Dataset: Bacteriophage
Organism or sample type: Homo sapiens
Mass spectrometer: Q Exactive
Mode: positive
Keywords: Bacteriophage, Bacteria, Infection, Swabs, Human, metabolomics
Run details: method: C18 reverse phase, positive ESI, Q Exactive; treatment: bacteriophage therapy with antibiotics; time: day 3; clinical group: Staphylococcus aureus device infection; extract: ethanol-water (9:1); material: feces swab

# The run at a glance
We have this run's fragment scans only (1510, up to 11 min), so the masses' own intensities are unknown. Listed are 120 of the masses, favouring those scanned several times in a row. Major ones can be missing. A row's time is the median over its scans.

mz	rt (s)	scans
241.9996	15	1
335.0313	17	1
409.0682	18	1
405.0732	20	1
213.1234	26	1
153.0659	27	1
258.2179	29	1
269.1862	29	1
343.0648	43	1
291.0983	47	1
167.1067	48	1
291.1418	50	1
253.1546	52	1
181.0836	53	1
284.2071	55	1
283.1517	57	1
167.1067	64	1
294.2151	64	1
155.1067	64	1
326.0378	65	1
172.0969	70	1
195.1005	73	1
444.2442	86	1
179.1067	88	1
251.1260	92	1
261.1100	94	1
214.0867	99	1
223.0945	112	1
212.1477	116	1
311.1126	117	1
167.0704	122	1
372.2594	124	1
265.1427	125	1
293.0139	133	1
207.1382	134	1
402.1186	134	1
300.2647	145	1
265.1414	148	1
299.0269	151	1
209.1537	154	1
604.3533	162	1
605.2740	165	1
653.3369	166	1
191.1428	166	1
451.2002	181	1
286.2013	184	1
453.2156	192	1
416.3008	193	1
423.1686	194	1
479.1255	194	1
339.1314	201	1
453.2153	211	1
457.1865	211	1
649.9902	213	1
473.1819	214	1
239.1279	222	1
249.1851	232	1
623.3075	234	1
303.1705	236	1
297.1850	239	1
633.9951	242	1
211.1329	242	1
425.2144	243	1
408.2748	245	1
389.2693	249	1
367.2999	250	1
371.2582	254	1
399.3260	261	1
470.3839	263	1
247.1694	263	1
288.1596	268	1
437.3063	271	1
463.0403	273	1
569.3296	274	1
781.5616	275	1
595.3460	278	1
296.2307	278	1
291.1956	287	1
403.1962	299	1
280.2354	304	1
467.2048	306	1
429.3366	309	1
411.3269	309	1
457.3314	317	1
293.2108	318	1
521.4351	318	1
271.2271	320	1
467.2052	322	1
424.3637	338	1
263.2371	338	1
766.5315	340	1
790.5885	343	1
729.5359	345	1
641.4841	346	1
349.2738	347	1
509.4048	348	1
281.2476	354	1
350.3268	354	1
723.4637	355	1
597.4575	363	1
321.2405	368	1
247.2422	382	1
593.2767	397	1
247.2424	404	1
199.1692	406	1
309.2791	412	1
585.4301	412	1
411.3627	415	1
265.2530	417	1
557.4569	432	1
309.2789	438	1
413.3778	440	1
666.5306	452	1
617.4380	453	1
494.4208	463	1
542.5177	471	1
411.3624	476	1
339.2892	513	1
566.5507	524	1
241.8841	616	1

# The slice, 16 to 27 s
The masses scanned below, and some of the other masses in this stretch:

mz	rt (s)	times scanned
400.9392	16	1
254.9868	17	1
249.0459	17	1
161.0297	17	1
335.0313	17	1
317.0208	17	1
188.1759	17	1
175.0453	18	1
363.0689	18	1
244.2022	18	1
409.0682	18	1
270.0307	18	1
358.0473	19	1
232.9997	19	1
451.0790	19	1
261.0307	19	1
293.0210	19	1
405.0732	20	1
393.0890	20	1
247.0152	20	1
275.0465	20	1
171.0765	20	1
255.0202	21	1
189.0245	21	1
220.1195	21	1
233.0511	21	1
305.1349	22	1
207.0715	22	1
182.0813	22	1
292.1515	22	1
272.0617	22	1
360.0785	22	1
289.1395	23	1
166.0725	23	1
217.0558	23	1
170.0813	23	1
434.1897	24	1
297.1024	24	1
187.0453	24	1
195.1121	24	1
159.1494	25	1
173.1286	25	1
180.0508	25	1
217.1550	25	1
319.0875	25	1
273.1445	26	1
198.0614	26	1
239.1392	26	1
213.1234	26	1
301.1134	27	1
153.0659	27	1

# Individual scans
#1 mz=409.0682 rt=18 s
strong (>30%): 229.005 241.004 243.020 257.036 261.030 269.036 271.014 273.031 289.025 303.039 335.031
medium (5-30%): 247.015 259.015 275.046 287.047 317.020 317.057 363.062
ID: Candidate ion formulas, none certain: C17H14FN2O9+ 0.17. Losses from the precursor: CH2O2 to 363.062, C6H10O5 to 247.015, C6H12O6 to 229.005.

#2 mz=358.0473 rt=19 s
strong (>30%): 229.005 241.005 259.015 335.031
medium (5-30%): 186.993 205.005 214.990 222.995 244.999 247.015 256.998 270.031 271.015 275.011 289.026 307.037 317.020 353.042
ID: Likely metal adduct ion. (p = 0.56)

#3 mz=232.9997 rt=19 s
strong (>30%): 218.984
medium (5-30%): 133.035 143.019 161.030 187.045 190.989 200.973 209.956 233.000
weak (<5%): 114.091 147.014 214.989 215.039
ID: Losses from the precursor: CH4O to 200.973, C2H2O to 190.989.

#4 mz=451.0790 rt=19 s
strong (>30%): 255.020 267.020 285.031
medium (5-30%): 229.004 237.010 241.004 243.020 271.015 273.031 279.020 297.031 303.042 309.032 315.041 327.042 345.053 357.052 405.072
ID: Candidate ion formulas, none certain: C17H20N2NaO9S+ 0.14.

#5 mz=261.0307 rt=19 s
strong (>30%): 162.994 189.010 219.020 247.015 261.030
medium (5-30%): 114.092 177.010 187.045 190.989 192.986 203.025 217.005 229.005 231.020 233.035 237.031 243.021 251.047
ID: Candidate ion formulas, none certain: C5H14N2O6PS+ 0.75; C10H10N2NaO3S+ 0.18. Top candidate: [M+H]+ of C5H13N2O6PS. Under C5H14N2O6PS+: assigned product ions: 247.015 C4H12N2O6PS+, 243.021 C5H12N2O5PS+, 233.035 C4H14N2O5PS+, 231.020 C4H12N2O5PS+, 229.005 C4H10N2O5PS+, 219.020 C3H12N2O5PS+, 217.005 C3H10N2O5PS+, 203.025 C3H12N2O4PS+, 189.010 C2H10N2O4PS+. Losses from the precursor: CO to 233.035, C2H2O to 219.020.

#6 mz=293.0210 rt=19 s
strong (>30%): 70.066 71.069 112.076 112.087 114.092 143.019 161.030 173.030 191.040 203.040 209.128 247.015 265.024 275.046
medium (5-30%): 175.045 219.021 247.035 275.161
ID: Losses from the precursor: CH2O2 to 247.015, C2H2O3 to 219.021. Fragments with one fitting formula: 70.066 C4H8N+. Often a marker: 70.066 (proline immonium); isomers are possible.

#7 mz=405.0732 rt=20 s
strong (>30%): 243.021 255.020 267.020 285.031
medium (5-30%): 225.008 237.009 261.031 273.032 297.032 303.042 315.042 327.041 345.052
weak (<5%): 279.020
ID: Losses from the precursor: C5H8O4 to 273.032, C6H10O5 to 243.021.

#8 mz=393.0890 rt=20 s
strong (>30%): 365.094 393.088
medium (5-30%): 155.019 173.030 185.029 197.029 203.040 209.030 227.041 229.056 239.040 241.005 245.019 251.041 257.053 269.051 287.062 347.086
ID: Candidate ion formulas, none certain: C12H17N4O11+ 0.80. Top candidate: [M+H]+ of C12H16N4O11. Under C12H17N4O11+: peaks explained: 365.094 C11H17N4O10+, 239.040 C7H11O9+, 209.030 C6H9O8+, 197.029 C5H9O8+, 185.029 C4H9O8+. Losses from the precursor: CO to 365.094.

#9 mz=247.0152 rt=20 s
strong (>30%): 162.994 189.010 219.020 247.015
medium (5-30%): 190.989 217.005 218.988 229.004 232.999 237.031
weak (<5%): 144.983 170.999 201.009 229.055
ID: Probably not a sample metabolite as such: calcium adduct ion, CaC10H9NO4+. (p = 0.78)

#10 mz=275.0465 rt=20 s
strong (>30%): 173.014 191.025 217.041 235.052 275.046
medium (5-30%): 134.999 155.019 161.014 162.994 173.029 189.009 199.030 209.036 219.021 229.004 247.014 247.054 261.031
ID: Probably not a sample metabolite as such: calcium adduct ion, CaC12H13NO4+. (p = 0.85)

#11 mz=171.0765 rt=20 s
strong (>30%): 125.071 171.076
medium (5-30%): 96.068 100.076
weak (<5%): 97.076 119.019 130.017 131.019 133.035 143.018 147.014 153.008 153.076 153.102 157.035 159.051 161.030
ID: Tentative composition C7H11N2O3+. Another ion of the same compound would help confirm this. (p = 0.83).
Fragment ions:
- 97.076: C5H9N2+ (C2H2O3 lost)
- 100.076: C5H10NO+ (C2HNO2 lost)
- 125.071: C6H9N2O+ (CH2O2 lost)
- 171.076: precursor

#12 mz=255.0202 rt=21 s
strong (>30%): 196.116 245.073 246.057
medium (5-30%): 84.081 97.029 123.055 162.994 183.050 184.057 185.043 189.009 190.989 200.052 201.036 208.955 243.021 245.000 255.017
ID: Fragments with one fitting formula: 123.055 C6H7N2O+.

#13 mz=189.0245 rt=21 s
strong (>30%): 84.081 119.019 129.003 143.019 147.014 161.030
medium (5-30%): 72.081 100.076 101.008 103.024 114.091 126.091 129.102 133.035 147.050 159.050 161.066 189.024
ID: Losses from the precursor: CO to 161.030, C2H2O to 147.014, CH2O2 to 143.019, C2H4O2 to 129.003.

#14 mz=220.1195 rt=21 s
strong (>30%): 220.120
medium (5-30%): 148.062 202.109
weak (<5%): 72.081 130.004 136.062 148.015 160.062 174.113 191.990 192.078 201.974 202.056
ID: Likely Zeatin, CC(=CCNc1nc[nH]c2ncnc1-2)CO (C10H13N5O, [M+H]+). (p = 0.70).
Possible structures for C10H13N5O [M+H]+ (probability):
- Zeatin, CC(=CCNc1nc[nH]c2ncnc1-2)CO 0.70
- 3-ethyl-1-(7H-purin-6-yl)azetidin-3-ol, CCC1(O)CN(c2ncnc3nc[nH]c23)C1 0.10
- none of these 0.20
Fragment ions:
- 72.081: C4H10N+
- 136.062: C5H6N5+ protonated adenine
- 148.062: C6H6N5+ (*CNc1nc[nH]c2ncnc1-2)
- 160.062: C7H6N5+ (C3H8O lost)
- 202.109: C10H12N5+ (H2O lost)
- 220.120: precursor

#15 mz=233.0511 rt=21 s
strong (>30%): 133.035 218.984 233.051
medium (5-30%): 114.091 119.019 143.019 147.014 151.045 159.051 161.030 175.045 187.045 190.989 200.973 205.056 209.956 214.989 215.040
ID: Losses from the precursor: H2O to 215.040, CO to 205.056, CH2O2 to 187.045.

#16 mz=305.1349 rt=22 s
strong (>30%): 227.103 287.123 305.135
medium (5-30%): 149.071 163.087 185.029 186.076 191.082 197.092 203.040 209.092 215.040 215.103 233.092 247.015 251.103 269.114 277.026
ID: Losses from the precursor: H2O to 287.123, 2 H2O to 269.114, 3 H2O to 251.103.

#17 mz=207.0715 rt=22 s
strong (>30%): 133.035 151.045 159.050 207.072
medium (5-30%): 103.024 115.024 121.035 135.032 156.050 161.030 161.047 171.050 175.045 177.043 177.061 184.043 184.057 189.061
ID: Losses from the precursor: H2O to 189.061, CH2O to 177.061, 2 H2O to 171.050, C2H6O to 161.030.

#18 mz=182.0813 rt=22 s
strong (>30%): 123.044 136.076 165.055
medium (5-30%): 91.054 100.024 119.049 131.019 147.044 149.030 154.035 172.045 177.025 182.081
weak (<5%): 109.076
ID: C9H11NO3, [M+H]+: Tyrosine or an isomer (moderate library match). c1cc(CC(N)C(=O)O)ccc1O.
Fragment ions:
- 91.054: C7H7+ (C2H5NO3 lost)
- 119.049: C8H7O+ (CH5NO2 lost)
- 123.044: C7H7O2+ (C2H5NO lost)
- 136.076: C8H10NO+ (CH2O2 lost)
- 147.044: C9H7O2+ (H2O + NH3 lost)
- 165.055: C9H9O3+ (NH3 lost)
- 182.081: precursor

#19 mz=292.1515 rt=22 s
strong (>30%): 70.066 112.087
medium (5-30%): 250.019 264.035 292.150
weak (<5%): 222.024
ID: Losses from the precursor: C6H12O6 to 112.087. Fragments with one fitting formula: 112.087 C5H10N3+, 70.066 C4H8N+. Often a marker: 70.066 (proline immonium); isomers are possible.

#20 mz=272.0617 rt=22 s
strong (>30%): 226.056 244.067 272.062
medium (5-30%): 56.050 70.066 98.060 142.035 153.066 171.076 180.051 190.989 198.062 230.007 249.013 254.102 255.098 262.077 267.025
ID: Losses from the precursor: CO to 244.067, CH2O2 to 226.056, C2H2O3 to 198.062. Fragments with one fitting formula: 70.066 C4H8N+. Often a marker: 70.066 (proline immonium); isomers are possible.

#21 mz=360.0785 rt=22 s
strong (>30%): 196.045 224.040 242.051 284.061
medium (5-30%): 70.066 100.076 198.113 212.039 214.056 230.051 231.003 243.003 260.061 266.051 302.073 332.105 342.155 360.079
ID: Fragments with one fitting formula: 100.076 C5H10NO+, 70.066 C4H8N+. Often a marker: 70.066 (proline immonium); isomers are possible.

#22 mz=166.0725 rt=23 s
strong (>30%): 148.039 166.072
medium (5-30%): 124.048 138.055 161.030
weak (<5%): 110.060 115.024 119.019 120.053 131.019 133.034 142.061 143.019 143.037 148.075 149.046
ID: Tentative composition C6H8N5O+. This spectrum alone may not be enough to confirm it.

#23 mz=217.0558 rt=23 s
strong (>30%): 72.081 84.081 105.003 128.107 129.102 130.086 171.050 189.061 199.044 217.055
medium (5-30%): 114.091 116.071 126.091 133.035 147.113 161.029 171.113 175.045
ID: Losses from the precursor: CO to 189.061, C2H2O to 175.045, CH2O2 to 171.050.

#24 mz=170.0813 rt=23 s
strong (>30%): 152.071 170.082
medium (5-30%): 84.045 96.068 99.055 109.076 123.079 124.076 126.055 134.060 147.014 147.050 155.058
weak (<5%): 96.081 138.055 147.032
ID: Ion C8H12NO3+, likely [M+H]+ of C8H11NO3; structure open. (p = 0.90).
Possible structures for C8H11NO3 [M+H]+ (probability):
- pyridoxine, Cc1ncc(CO)c(CO)c1O 0.14
- 2,5-bis(hydroxymethyl)-4-methylpyridin-3-ol, Cc1c(CO)cnc(CO)c1O 0.07
- none of these 0.79
Fragment ions:
- 84.045: C4H6NO+ (C4H6O2 lost)
- 96.081: C6H10N+ (C2H2O3 lost)
- 124.076: C7H10NO+ (CH2O2 lost)
- 126.055: C6H8NO2+ (C2H4O lost)
- 134.060: C8H8NO+ (2 H2O lost)
- 138.055: C7H8NO2+ (CH4O lost)
- 152.071: C8H10NO2+ (H2O lost)
- 170.082: precursor

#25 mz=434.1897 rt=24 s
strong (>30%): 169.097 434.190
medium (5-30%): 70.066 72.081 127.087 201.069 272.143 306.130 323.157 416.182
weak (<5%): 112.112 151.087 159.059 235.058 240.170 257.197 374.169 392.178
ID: Ion C17H32N5O4S2+, likely [M+H]+ of C17H31N5O4S2; structure open. (p = 0.87).
Fragment ions:
- 70.066: C4H8N+
- 72.081: C4H10N+
- 112.112: C7H14N+
- 127.087: C6H11N2O+
- 151.087: C8H11N2O+
- 159.059: C6H11N2OS+
- 169.097: C8H13N2O2+
- 240.170: C12H22N3O2+
- 257.197: C12H25N4O2+
- 272.143: C12H22N3O2S+
- 306.130: C12H24N3O2S2+
- 323.157: C12H27N4O2S2+
- 374.169: C15H28N5O2S2+ (C2H4O2 lost)
- 392.178: C15H30N5O3S2+ (C2H2O lost)
- 434.190: precursor

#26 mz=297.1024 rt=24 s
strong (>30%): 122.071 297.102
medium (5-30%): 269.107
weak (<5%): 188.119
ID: Tentative composition C12H17N4O3S+. (p = 0.78).
Fragment ions:
- 122.071: C6H8N3+
- 188.119: C11H14N3+
- 269.107: C11H17N4O2S+ (CO lost)
- 297.102: precursor

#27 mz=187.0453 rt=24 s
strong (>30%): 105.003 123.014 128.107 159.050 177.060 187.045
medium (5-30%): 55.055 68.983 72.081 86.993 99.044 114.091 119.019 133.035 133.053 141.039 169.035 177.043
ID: Losses from the precursor: H2O to 169.035, CO to 159.050.

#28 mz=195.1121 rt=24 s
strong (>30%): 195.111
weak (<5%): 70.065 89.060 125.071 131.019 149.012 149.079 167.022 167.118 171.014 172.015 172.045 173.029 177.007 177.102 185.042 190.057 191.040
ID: Losses from the precursor: H2O to 177.102, CO to 167.118. Fragments with one fitting formula: 167.118 C9H15N2O+, 125.071 C6H9N2O+, 89.060 C4H9O2+, 70.065 C4H8N+. Often a marker: 89.060 (polyethylene glycol unit), 70.065 (proline immonium); isomers are possible.

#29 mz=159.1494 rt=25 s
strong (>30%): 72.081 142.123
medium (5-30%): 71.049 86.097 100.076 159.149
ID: Ion C8H19N2O+, likely [M+H]+ of C8H18N2O; structure open. (p = 0.99).
Possible structures for C8H18N2O [M+H]+ (probability):
- CCC=C(O)NCCCCN (in silico) 0.12
- none of these 0.88
Fragment ions:
- 71.049: C4H7O+ (C4H12N2 lost)
- 72.081: C4H10N+ (C4H9NO lost)
- 86.097: C5H12N+ (C3H7NO lost)
- 100.076: C5H10NO+ (C3H9N lost)
- 142.123: C8H16NO+ (NH3 lost)
- 159.149: precursor

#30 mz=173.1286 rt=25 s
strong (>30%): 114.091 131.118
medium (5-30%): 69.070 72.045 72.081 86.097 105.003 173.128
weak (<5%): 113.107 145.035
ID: [M+H]+, C8H16N2O2, CC(=O)NCCCCNC(C)=O, N-(4-acetamidobutyl)acetamide [level 2].
Fragment ions:
- 72.045: C3H6NO+
- 72.081: C4H10N+
- 113.107: C6H13N2+ (C2H4O2 lost)
- 114.091: C6H12NO+ (*CCCCNC(C)=O)
- 131.118: C6H15N2O+ (C2H2O lost)
- 173.128: precursor

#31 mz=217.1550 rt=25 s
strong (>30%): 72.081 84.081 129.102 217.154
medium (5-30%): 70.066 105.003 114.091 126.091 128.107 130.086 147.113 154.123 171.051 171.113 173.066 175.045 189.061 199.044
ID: Tentative composition C10H21N2O3+. (p = 0.89).
Fragment ions:
- 70.066: C4H8N+
- 72.081: C4H10N+
- 84.081: C5H10N+
- 114.091: C6H12NO+
- 126.091: C7H12NO+ (C3H9NO2 lost)
- 128.107: C7H14NO+ (C3H7NO2 lost)
- 129.102: C6H13N2O+ (C4H8O2 lost)
- 130.086: C6H12NO2+ (C4H9NO lost)
- 147.113: C6H15N2O2+ (C4H6O lost)
- 154.123: C9H16NO+ (CH5NO2 lost)
- 171.113: C8H15N2O2+ (C2H6O lost)
- 217.154: precursor

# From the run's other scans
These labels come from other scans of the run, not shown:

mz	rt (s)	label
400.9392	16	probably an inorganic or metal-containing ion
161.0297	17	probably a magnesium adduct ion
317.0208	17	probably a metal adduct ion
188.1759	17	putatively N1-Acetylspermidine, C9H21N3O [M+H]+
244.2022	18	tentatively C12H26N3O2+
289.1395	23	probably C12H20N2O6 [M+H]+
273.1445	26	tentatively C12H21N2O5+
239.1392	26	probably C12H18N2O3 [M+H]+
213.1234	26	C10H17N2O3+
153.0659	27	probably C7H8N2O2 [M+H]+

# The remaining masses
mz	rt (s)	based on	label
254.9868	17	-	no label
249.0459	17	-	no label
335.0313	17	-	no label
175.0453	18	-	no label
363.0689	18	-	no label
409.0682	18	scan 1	no label
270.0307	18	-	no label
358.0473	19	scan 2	probably a metal adduct ion
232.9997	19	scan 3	no label
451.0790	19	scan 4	no label
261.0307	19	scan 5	no label
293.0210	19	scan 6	no label
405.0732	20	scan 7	no label
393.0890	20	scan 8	no label
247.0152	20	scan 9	probably a calcium adduct ion
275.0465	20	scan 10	probably a calcium adduct ion
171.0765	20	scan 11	tentatively C7H11N2O3+
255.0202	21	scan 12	no label
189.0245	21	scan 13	no label
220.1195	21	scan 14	likely Zeatin, C10H13N5O [M+H]+
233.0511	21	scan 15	no label
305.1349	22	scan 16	no label
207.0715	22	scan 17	no label
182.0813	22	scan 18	tentatively Tyrosine or an isomer, C9H11NO3 [M+H]+
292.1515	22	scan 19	no label
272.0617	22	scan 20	no label
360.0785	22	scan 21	no label
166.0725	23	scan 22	tentatively C6H8N5O+
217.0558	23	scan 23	no label
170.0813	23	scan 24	probably C8H11NO3 [M+H]+
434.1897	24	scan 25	probably C17H31N5O4S2 [M+H]+
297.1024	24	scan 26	tentatively C12H17N4O3S+
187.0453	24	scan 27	no label
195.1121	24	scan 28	no label
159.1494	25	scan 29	probably C8H18N2O [M+H]+
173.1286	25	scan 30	putatively N-(4-acetamidobutyl)acetamide, C8H16N2O2 [M+H]+
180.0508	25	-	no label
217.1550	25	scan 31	tentatively C10H21N2O3+
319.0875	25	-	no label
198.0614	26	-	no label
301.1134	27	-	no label